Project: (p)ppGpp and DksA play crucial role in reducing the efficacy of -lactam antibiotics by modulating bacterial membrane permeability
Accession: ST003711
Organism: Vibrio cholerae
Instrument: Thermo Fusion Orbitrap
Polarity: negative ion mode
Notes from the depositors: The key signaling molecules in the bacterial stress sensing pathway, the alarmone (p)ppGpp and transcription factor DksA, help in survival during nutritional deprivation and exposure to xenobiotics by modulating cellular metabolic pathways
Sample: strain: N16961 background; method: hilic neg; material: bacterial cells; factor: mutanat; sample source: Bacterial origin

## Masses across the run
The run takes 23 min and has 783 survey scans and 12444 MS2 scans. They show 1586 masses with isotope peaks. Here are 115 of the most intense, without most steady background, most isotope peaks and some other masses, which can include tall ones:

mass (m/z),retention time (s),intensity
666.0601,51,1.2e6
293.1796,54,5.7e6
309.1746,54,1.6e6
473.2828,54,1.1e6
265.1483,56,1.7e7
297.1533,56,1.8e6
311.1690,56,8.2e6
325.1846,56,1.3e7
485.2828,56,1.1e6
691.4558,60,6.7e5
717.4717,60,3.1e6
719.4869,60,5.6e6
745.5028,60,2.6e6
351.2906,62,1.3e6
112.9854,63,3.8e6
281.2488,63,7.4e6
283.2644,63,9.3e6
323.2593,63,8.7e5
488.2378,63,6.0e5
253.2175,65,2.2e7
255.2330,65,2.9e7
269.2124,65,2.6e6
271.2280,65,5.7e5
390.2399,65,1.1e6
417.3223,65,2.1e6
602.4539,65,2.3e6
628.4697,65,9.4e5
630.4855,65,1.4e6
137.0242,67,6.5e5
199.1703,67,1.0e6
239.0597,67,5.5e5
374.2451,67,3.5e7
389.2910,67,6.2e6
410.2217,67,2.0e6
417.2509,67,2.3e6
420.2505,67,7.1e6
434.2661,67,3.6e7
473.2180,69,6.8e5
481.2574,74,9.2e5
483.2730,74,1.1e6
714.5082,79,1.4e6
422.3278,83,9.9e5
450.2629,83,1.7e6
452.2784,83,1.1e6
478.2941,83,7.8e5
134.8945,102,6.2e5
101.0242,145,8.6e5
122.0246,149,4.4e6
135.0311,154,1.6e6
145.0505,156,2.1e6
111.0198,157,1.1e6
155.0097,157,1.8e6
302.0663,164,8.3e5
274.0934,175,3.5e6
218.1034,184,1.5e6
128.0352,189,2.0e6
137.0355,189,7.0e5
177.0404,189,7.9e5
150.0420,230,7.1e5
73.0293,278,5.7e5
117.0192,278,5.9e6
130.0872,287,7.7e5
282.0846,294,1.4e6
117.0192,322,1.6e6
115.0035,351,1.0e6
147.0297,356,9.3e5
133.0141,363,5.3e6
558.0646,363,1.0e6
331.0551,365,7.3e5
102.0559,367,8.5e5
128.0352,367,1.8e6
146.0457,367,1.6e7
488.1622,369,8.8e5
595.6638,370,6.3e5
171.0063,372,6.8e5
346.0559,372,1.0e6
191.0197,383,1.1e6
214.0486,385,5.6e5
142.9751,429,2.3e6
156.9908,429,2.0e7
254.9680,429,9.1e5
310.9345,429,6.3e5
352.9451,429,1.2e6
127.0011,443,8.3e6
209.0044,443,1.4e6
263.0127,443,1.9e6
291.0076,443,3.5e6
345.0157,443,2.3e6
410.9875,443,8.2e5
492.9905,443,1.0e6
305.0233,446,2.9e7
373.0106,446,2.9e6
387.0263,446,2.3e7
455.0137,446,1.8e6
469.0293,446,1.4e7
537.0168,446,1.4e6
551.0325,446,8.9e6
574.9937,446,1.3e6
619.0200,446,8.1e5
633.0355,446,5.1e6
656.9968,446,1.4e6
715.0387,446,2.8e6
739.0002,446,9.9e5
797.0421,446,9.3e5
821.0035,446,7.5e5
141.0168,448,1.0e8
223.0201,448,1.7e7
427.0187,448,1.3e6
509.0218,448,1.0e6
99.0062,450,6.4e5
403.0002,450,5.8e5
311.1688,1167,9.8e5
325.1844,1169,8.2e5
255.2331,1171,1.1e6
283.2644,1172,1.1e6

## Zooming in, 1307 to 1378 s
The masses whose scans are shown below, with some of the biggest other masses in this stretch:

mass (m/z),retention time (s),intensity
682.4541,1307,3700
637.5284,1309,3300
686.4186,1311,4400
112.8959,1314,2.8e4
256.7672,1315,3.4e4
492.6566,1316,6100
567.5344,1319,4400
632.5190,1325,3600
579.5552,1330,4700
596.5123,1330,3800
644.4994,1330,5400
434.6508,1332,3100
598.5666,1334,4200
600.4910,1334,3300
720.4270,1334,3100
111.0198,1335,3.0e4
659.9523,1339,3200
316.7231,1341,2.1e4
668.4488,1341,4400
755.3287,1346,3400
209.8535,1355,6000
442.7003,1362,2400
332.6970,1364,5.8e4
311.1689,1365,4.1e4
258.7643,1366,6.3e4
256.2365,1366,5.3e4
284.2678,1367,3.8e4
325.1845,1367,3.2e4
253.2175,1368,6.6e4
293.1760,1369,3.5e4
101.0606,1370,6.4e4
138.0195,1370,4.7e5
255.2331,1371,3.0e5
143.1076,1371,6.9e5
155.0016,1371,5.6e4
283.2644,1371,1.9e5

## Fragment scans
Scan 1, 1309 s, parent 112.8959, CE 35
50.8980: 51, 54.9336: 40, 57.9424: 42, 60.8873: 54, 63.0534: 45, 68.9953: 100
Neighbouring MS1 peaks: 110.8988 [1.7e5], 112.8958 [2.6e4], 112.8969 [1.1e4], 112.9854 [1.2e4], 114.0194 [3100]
Reads as inorganic or metal-containing ion. The spectrum may be mixed.

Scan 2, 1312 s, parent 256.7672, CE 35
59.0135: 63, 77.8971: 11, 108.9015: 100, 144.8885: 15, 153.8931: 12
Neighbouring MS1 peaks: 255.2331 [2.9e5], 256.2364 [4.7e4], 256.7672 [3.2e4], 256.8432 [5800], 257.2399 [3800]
Reads as inorganic or metal-containing ion. The spectrum may be mixed.

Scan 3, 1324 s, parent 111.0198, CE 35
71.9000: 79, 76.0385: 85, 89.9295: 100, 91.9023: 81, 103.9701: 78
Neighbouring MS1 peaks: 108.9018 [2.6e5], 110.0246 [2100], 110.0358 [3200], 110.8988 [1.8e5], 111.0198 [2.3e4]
Reads as inorganic or metal-containing ion. The spectrum may be mixed.

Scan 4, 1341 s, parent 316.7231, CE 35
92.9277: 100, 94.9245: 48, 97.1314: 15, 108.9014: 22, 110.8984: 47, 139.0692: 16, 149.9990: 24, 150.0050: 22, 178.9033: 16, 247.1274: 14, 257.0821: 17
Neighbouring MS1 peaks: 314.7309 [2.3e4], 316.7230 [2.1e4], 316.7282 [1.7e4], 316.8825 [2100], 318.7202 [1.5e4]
Reads as inorganic or metal-containing ion.

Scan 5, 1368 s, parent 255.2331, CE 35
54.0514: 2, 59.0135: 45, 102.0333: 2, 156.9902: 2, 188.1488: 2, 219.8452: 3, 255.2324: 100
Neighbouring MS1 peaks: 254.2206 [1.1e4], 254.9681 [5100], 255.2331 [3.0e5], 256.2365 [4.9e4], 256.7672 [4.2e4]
[M-H]- of C16H32O2; a weak lead is Palmitic acid, CCCCCCCCCCCCCCCC(=O)O or something close to it.
Candidates for C16H32O2 [M-H]-, with the chance of each: Palmitic acid, CCCCCCCCCCCCCCCC(=O)O 27%; not listed 73%
Fragment ions: 255.2324 = precursor; 59.0135 = C2H3O2-

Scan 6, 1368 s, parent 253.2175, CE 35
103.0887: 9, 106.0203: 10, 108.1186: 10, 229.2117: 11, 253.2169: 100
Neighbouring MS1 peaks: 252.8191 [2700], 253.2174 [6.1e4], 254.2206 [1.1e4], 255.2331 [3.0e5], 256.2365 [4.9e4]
Ion formula probably C16H29O2-.

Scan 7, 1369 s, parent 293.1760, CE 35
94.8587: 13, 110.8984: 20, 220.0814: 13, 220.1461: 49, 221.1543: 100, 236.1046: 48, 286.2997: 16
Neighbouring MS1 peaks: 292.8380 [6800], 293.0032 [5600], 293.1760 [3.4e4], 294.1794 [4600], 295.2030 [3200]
Ranked ion formulas (unconfirmed): C17H25O4-, score 0.80. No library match.

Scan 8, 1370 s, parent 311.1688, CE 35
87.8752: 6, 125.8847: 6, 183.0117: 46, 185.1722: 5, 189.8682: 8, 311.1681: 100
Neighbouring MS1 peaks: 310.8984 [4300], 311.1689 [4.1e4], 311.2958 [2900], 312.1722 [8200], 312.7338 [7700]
C17H27O3S-; most likely C17H28O3S as [M-H]-. No structure assigned. Likely class: Benzene and substituted derivatives.
Candidates for C17H28O3S [M-H]-, with the chance of each: C11-LAS, CCCCCCC(CCCC)c1ccc(S(=O)(=O)O)cc1 17%; 4-undecan-3-ylbenzenesulfonic acid, CCCCCCCCC(CC)c1ccc(S(=O)(=O)O)cc1 7%; 4-undecylbenzenesulfonic acid, CCCCCCCCCCCc1ccc(S(=O)(=O)O)cc1 5%; not listed 71%
Fragment ions: 311.1681 = precursor; 183.0117 = C8H7O3S-

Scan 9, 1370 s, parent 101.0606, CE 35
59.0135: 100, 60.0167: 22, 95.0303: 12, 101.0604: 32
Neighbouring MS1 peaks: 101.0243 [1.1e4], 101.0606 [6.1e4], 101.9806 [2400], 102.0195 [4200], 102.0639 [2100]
C5H9O2-; most likely C5H10O2 as [M-H]-. No structure assigned. This scan alone may not settle the call.
Fragment ions: 101.0604 = precursor; 59.0135 = C2H3O2- (C3H6 lost)

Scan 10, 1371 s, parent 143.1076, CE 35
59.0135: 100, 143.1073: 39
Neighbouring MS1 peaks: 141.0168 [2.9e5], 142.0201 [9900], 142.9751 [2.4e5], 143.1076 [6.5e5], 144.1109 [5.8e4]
C8H15O2-; most likely C8H16O2 as [M-H]-. No structure assigned.
Candidates for C8H16O2 [M-H]-, with the chance of each: Hexyl acetate, CCCCCCOC(C)=O 25%; not listed 75%
Fragment ions: 143.1073 = precursor; 59.0135 = C2H3O2- (C6H12 lost)

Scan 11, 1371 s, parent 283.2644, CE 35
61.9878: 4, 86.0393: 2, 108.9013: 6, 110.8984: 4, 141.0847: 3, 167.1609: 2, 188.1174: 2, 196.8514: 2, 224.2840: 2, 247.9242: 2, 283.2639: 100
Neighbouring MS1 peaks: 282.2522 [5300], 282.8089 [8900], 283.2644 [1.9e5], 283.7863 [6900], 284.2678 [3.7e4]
Ion formula probably C18H35O2-.

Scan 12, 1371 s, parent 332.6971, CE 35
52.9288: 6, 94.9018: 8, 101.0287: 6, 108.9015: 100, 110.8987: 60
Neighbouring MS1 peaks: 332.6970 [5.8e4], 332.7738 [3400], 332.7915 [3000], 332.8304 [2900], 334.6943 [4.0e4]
Reads as inorganic or metal-containing ion.

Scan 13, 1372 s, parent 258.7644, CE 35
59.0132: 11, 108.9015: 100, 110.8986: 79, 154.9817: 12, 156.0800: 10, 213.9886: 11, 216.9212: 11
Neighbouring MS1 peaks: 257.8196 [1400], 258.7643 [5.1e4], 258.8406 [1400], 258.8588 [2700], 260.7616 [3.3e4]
Reads as inorganic or metal-containing ion.

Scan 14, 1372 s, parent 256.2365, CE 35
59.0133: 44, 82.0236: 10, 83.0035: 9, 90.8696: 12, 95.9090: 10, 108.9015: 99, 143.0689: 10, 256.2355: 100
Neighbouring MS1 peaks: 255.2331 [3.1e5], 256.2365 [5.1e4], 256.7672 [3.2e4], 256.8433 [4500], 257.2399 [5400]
Ion formula C16H31O2-; adduct and structure open. The selected precursor is its M+1 isotope peak.

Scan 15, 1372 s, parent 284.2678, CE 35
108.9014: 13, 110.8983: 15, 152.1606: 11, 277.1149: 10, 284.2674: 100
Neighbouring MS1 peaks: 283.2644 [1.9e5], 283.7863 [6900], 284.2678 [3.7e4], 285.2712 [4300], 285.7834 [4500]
Ion formula probably C18H35O2-. The selected precursor is its M+1 isotope peak.

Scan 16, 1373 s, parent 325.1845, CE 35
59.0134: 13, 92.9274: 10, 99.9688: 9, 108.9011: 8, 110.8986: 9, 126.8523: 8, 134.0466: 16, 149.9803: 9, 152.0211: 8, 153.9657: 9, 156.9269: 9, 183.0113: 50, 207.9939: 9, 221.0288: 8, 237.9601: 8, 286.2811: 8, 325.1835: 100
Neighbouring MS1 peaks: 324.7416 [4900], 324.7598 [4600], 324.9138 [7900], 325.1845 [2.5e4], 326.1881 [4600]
Ion formula probably C18H29O3S-. This scan alone may not settle the call.

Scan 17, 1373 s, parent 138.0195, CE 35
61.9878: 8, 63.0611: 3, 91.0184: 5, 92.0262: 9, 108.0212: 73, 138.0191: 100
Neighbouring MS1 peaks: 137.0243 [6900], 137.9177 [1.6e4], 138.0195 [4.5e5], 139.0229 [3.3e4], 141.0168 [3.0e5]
Ion formula C6H4NO3-; adduct and structure open.

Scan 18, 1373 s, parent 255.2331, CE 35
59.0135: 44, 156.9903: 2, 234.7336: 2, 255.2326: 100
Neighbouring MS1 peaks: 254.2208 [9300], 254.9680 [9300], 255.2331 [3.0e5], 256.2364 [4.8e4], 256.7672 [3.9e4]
C16H31O2-; most likely C16H32O2 as [M-H]-. No structure assigned.
Candidates for C16H32O2 [M-H]-, with the chance of each: tetradecan-2-yl acetate, CCCCCCCCCCCCC(C)OC(C)=O 6%; Tetradecyl acetate, CCCCCCCCCCCCCCOC(C)=O 5%; tetradecan-6-yl acetate, CCCCCCCCC(CCCCC)OC(C)=O 5%; tetradecan-7-yl acetate, CCCCCCCC(CCCCCC)OC(C)=O 4%; not listed 80%
Fragment ions: 255.2326 = precursor; 59.0135 = C2H3O2-

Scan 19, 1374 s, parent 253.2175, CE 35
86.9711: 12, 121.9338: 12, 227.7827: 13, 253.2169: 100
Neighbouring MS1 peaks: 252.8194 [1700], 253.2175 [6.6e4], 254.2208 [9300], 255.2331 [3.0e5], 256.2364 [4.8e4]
Ion formula probably C16H29O2-.

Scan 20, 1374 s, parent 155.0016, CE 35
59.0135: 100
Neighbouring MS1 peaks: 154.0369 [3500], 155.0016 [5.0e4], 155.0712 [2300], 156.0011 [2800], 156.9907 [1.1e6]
Ion formula probably C3H7O5S-. This spectrum alone may not be enough to confirm it.
Candidates for C3H8O5S [M-H]-, with the chance of each: LLQ, O=S(=O)(O)CC(O)CO 45%; 2,2-dihydroxypropane-1-sulfonic acid, CC(O)(O)CS(=O)(=O)O 3%; not listed 52%
Fragment ions: 59.0135 = C2H3O2- (CH4O3S lost)

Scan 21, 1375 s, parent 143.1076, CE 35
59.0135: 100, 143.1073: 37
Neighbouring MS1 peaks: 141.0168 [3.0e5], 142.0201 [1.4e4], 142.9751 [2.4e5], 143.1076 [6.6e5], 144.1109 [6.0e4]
C8H15O2-; most likely C8H16O2 as [M-H]-. No structure assigned.
Candidates for C8H16O2 [M-H]-, with the chance of each: Hexyl acetate, CCCCCCOC(C)=O 25%; not listed 75%
Fragment ions: 143.1073 = precursor; 59.0135 = C2H3O2- (C6H12 lost)

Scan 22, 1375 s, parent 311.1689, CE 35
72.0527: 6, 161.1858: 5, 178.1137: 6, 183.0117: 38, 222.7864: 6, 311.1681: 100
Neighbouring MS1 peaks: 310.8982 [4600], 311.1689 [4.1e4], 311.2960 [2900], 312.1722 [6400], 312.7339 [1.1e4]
C17H27O3S-; most likely C17H28O3S as [M-H]-. No structure assigned. Likely class: Benzene and substituted derivatives. This scan alone may not settle the call.
Candidates for C17H28O3S [M-H]-, with the chance of each: 4-undecan-3-ylbenzenesulfonic acid, CCCCCCCCC(CC)c1ccc(S(=O)(=O)O)cc1 12%; 4-undecan-6-ylbenzenesulfonic acid, CCCCCC(CCCCC)c1ccc(S(=O)(=O)O)cc1 10%; C11-LAS, CCCCCCC(CCCC)c1ccc(S(=O)(=O)O)cc1 6%; 4-undecan-2-ylbenzenesulfonic acid, CCCCCCCCCC(C)c1ccc(S(=O)(=O)O)cc1 6%; not listed 66%
Fragment ions: 311.1681 = precursor; 183.0117 = C8H7O3S-

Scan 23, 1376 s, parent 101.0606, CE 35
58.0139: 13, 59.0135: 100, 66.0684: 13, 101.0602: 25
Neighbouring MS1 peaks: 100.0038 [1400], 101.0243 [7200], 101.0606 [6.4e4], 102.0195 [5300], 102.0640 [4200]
Ion formula probably C5H9O2-.
Fragment ions: 101.0602 = precursor; 59.0135 = C2H3O2- (C3H6 lost)

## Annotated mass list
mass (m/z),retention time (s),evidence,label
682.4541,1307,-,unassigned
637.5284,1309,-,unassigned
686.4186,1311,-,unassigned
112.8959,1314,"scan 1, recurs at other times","probably an inorganic or metal-containing ion (perhaps background, or a peak's tail)"
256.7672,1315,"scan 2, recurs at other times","probably an inorganic or metal-containing ion (perhaps background, or a peak's tail)"
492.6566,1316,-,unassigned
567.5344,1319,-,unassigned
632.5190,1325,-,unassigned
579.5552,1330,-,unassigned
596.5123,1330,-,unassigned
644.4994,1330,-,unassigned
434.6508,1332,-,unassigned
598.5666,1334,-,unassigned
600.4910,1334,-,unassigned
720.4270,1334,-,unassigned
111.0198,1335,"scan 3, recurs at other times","probably an inorganic or metal-containing ion (perhaps background, or a peak's tail)"
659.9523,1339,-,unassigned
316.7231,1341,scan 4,probably an inorganic or metal-containing ion
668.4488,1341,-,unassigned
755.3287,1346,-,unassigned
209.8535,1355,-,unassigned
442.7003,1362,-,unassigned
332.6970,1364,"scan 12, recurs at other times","probably an inorganic or metal-containing ion (perhaps background, or a peak's tail)"
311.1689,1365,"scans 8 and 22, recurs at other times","probably C17H28O3S [M-H]- (perhaps background, or a peak's tail)"
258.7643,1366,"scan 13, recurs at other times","probably an inorganic or metal-containing ion (perhaps background, or a peak's tail)"
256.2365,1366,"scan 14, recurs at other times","perhaps an isotope peak of C16H31O2- (perhaps background, or a peak's tail)"
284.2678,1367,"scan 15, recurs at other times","perhaps an isotope peak of C18H35O2- (perhaps background, or a peak's tail)"
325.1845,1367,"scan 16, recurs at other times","tentatively C18H29O3S- (perhaps background, or a peak's tail)"
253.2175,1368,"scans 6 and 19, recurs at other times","tentatively C16H29O2- (perhaps background, or a peak's tail)"
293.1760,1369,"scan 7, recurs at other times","unassigned (perhaps background, or a peak's tail)"
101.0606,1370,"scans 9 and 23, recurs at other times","probably C5H10O2 [M-H]- (perhaps background, or a peak's tail)"
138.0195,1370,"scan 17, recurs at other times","probably C6H4NO3- (perhaps background, or a peak's tail)"
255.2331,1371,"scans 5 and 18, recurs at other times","tentatively Palmitic acid or an isomer, C16H32O2 [M-H]- (perhaps background, or a peak's tail)"
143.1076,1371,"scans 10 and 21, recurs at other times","probably C8H16O2 [M-H]- (perhaps background, or a peak's tail)"
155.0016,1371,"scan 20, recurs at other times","tentatively C3H7O5S- (perhaps background, or a peak's tail)"
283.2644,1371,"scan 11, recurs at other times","tentatively C18H35O2- (perhaps background, or a peak's tail)"